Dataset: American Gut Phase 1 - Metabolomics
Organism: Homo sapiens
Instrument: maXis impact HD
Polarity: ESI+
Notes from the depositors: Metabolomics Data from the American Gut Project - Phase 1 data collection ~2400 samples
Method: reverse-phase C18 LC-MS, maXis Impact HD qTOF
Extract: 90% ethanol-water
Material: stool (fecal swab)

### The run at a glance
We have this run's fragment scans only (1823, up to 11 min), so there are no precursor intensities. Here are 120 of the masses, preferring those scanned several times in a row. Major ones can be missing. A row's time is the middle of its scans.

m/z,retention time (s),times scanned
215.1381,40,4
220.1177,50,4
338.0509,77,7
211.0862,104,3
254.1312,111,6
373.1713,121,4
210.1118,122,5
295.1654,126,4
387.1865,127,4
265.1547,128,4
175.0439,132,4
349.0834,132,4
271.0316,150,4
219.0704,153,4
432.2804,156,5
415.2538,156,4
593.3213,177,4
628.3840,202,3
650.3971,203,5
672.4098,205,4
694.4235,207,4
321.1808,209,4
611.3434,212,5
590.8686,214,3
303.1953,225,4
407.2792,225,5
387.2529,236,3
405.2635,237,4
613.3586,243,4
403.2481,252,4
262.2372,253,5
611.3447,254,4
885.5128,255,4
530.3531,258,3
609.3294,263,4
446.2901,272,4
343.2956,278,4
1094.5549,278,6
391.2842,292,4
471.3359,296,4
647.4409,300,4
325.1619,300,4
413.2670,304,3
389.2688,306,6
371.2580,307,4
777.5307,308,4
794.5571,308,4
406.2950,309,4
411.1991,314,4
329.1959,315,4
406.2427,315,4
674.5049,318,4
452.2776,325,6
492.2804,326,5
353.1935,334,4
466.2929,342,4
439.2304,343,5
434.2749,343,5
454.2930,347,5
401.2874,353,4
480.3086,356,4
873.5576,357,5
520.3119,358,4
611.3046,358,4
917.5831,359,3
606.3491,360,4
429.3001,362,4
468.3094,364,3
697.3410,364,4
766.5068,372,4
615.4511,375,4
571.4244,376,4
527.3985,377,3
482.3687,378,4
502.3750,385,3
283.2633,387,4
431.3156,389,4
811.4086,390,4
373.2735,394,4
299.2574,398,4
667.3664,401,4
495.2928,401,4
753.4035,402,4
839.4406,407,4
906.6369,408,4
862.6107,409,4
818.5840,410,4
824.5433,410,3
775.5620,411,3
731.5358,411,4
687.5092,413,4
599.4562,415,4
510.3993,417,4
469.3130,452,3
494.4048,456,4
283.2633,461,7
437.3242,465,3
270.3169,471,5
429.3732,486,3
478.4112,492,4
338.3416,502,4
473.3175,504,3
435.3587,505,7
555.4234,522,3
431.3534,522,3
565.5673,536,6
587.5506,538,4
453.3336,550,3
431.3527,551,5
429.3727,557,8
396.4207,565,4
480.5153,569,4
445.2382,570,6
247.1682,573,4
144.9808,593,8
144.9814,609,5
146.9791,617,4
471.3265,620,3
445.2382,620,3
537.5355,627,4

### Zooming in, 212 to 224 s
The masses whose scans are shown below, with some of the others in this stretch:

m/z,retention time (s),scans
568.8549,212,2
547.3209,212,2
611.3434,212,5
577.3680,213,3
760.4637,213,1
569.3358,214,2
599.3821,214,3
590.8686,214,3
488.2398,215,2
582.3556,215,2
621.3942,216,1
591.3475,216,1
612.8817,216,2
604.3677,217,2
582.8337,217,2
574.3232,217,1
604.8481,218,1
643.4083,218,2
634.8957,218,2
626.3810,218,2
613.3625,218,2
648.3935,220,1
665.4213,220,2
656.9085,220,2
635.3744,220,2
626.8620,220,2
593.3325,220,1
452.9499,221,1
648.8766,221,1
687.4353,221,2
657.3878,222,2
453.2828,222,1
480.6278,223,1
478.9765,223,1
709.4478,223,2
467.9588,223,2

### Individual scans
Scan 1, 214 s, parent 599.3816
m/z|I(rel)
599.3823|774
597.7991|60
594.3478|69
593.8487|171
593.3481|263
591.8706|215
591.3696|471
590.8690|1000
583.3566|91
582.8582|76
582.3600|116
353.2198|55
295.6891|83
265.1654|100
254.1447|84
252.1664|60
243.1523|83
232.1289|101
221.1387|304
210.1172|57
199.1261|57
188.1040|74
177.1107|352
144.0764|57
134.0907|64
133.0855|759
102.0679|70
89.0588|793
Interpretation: Low-mass fragments fit 89.0588 C4H9O2+. Often a marker: 89.0588 (polyethylene glycol unit); isomers are possible.

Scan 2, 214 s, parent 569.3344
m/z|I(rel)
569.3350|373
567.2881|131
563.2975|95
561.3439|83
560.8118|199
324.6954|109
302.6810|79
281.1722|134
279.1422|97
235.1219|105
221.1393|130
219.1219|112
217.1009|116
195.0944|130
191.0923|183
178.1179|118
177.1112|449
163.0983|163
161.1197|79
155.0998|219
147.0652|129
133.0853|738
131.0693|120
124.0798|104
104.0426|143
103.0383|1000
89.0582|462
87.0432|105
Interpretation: Low-mass fragments fit 103.0383 C4H7O3+, 87.0432 C4H7O2+.

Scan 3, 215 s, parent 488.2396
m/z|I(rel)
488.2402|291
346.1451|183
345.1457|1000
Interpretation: The ion is C25H34N3O7+. Estimated probability 0.96.
Peak assignments: 345.1457 C23H21O3+; 488.2402 C25H34N3O7+ (precursor)

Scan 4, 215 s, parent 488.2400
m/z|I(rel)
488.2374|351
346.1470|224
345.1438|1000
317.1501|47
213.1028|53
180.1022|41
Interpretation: The ion is C25H34N3O7+. Estimated probability 0.96.
Peak assignments: 180.1022 C10H14NO2+; 317.1501 C17H21N2O4+; 345.1438 C18H21N2O5+; 488.2374 C25H34N3O7+ (precursor)

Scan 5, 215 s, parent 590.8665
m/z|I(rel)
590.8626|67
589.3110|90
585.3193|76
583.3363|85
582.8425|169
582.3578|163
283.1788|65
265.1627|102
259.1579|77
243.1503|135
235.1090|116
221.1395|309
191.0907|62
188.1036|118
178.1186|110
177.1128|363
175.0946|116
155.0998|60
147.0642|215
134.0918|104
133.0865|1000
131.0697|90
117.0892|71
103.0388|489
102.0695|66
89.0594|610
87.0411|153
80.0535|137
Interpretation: Low-mass fragments fit 103.0388 C4H7O3+, 89.0594 C4H9O2+. Often a marker: 89.0594 (polyethylene glycol unit); isomers are possible.

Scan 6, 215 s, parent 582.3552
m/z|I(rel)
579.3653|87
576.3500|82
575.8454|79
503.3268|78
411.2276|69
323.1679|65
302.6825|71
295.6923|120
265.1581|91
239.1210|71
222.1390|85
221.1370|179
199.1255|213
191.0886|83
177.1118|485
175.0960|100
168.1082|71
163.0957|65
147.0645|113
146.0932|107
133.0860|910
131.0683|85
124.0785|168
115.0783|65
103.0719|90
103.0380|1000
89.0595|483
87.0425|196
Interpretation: Low-mass fragments fit 133.0860 C6H13O3+, 103.0380 C4H7O3+, 89.0595 C4H9O2+. Often a marker: 133.0860 (polyethylene glycol unit), 89.0595 (polyethylene glycol unit); isomers are possible.

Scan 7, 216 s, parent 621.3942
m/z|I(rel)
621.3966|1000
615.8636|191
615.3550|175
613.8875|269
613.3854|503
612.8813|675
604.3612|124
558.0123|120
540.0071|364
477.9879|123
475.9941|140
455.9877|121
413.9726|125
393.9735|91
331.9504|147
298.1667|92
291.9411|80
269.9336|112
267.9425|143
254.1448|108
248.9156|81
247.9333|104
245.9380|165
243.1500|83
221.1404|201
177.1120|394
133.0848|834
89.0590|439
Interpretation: Tentative composition C30H57N2O11+. This ion alone may not settle the call. Much of the strong signal is not assigned to this ion.

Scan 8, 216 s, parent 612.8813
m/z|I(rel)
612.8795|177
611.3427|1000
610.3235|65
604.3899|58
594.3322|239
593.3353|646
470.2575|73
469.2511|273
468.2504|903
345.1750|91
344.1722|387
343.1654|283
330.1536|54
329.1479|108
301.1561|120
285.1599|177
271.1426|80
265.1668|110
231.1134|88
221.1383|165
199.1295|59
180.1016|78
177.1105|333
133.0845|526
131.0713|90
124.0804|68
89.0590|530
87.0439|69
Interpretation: Low-mass fragments fit 89.0590 C4H9O2+, 87.0439 C4H7O2+. Often a marker: 89.0590 (polyethylene glycol unit); isomers are possible.

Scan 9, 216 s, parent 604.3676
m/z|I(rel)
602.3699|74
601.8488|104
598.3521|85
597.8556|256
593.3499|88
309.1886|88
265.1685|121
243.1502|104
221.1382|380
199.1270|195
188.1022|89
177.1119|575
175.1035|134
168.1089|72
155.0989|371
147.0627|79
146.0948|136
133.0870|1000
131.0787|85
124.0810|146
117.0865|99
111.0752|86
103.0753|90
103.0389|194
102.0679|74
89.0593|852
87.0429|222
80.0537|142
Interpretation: Tentative composition C30H54NO11+. A better scan would help confirm this.

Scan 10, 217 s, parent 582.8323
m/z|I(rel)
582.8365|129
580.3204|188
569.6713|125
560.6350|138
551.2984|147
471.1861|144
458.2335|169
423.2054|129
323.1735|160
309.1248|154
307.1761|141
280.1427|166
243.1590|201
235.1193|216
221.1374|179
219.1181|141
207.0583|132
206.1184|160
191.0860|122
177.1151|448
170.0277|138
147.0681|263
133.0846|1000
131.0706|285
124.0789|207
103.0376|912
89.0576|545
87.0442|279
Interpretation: Low-mass fragments fit 131.0706 C6H11O3+, 103.0376 C4H7O3+, 87.0442 C4H7O2+.

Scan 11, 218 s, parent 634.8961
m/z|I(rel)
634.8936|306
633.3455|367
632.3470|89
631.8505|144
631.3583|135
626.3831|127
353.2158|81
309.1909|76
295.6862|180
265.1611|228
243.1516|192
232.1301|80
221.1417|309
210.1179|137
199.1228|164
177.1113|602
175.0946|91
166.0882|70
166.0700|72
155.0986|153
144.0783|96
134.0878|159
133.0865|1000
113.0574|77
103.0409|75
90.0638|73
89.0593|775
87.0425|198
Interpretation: Low-mass fragments fit 89.0593 C4H9O2+. Often a marker: 89.0593 (polyethylene glycol unit); isomers are possible.

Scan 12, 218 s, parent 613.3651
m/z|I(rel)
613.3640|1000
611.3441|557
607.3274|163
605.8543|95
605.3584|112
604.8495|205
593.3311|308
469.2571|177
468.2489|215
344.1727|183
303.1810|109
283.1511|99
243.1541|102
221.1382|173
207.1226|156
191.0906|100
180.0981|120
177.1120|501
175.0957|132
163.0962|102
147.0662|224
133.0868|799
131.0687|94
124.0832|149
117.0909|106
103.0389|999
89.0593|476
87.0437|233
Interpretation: Low-mass fragments fit 117.0909 C6H13O2+, 103.0389 C4H7O3+, 89.0593 C4H9O2+, 87.0437 C4H7O2+. Often a marker: 89.0593 (polyethylene glycol unit); isomers are possible.

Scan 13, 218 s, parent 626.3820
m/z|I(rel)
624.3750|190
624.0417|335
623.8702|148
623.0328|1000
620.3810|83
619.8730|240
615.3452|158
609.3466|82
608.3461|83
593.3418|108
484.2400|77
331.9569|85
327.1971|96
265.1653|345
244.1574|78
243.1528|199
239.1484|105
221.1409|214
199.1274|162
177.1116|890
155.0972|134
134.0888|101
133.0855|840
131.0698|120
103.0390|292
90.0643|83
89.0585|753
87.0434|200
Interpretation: Low-mass fragments fit 103.0390 C4H7O3+, 89.0585 C4H9O2+, 87.0434 C4H7O2+. Often a marker: 89.0585 (polyethylene glycol unit); isomers are possible.

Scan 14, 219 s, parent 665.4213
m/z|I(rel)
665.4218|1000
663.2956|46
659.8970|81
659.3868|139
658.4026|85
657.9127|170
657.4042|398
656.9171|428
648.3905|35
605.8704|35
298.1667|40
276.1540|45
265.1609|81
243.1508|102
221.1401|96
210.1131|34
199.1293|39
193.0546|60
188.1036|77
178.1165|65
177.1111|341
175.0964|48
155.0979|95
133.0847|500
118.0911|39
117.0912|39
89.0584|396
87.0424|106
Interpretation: Tentative composition C32H66KO11+. A better scan would help confirm this.

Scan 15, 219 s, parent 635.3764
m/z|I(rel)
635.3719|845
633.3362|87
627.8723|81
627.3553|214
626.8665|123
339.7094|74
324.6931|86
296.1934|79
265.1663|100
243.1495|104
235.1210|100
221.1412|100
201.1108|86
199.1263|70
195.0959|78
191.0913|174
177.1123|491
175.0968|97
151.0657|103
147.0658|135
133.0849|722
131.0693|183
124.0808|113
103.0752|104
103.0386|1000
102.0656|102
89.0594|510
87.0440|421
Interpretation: Low-mass fragments fit 103.0752 C5H11O2+, 103.0386 C4H7O3+, 102.0656 C3H8N3O+, 89.0594 C4H9O2+, 87.0440 C4H7O2+. Often a marker: 89.0594 (polyethylene glycol unit); isomers are possible.

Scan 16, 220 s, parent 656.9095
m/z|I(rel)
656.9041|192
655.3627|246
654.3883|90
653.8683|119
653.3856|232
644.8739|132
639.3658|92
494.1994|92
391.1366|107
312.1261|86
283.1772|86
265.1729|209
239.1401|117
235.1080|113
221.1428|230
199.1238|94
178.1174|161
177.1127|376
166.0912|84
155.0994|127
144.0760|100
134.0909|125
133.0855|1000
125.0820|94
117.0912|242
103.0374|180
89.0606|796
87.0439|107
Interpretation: Low-mass fragments fit 144.0760 C5H10N3O2+, 117.0912 C6H13O2+, 87.0439 C4H7O2+.

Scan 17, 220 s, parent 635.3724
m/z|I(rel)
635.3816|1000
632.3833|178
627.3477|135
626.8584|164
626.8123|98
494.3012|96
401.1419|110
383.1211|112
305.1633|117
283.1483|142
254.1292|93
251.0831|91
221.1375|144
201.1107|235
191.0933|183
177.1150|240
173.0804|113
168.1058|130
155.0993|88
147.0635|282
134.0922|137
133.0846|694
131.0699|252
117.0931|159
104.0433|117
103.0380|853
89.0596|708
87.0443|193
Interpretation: Low-mass fragments fit 103.0380 C4H7O3+, 89.0596 C4H9O2+, 87.0443 C4H7O2+. Often a marker: 89.0596 (polyethylene glycol unit); isomers are possible.

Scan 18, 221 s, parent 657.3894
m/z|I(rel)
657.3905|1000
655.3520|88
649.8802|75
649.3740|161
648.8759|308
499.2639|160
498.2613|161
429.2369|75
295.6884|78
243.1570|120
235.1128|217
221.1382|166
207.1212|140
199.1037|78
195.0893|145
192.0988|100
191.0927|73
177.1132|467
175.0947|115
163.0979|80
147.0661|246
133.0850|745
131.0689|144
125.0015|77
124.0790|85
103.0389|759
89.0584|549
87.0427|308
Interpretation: Low-mass fragments fit 103.0389 C4H7O3+, 89.0584 C4H9O2+, 87.0427 C4H7O2+. Often a marker: 89.0584 (polyethylene glycol unit); isomers are possible.

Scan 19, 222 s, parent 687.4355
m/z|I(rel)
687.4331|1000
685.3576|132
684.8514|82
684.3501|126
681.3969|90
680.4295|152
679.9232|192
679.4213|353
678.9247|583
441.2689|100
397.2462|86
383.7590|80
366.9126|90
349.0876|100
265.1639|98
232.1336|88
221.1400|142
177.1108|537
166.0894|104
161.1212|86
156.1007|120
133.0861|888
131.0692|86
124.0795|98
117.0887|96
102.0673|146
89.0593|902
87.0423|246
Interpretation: Low-mass fragments fit 133.0861 C6H13O3+, 89.0593 C4H9O2+. Often a marker: 133.0861 (polyethylene glycol unit), 89.0593 (polyethylene glycol unit); isomers are possible.

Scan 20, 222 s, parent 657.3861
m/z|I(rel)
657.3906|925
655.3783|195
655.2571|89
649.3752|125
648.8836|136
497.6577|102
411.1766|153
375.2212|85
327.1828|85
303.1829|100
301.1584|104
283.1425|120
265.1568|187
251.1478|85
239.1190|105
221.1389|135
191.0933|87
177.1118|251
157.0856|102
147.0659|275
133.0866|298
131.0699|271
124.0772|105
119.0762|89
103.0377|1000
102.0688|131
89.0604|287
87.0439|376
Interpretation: Low-mass fragments fit 157.0856 C8H13O3+, 103.0377 C4H7O3+, 87.0439 C4H7O2+.

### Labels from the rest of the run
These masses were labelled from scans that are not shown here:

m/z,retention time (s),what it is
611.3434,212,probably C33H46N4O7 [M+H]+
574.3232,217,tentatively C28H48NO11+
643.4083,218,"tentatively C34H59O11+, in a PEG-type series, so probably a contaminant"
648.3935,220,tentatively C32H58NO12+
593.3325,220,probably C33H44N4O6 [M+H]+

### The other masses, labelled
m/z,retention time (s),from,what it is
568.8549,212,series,"probably a PEG-type polymer or detergent, in a series 44.026 Da apart in neutral mass"
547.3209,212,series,"probably a PEG-type polymer or detergent, in a series 44.026 Da apart in neutral mass"
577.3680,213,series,"probably a PEG-type polymer or detergent, in a series 44.026 Da apart in neutral mass"
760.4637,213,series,"probably a PEG-type polymer or detergent, in a series 44.026 Da apart in neutral mass"
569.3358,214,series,"probably a PEG-type polymer or detergent, in a series 44.026 Da apart in neutral mass"
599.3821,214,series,"probably a PEG-type polymer or detergent, in a series 44.026 Da apart in neutral mass"
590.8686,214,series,"probably a PEG-type polymer or detergent, in a series 44.026 Da apart in neutral mass"
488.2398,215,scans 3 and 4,C25H34N3O7+
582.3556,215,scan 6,unknown
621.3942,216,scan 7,tentatively C30H57N2O11+ (the spectrum may be mixed)
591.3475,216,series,"probably a PEG-type polymer or detergent, in a series 44.026 Da apart in neutral mass"
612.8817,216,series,"probably a PEG-type polymer or detergent, in a series 44.026 Da apart in neutral mass"
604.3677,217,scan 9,tentatively C30H54NO11+
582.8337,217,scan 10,unknown
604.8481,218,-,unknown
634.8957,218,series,"probably a PEG-type polymer or detergent, in a series 44.026 Da apart in neutral mass"
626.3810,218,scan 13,unknown
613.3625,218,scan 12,unknown
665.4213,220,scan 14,"tentatively C32H66KO11+, in a PEG-type series, so probably a contaminant"
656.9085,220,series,"probably a PEG-type polymer or detergent, in a series 44.026 Da apart in neutral mass"
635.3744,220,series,"probably a PEG-type polymer or detergent, in a series 44.026 Da apart in neutral mass"
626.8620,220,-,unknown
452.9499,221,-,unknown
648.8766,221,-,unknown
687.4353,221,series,"probably a PEG-type polymer or detergent, in a series 44.026 Da apart in neutral mass"
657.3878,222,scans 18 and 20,unknown
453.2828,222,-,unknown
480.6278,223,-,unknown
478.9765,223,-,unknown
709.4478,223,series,"probably a PEG-type polymer or detergent, in a series 44.026 Da apart in neutral mass"
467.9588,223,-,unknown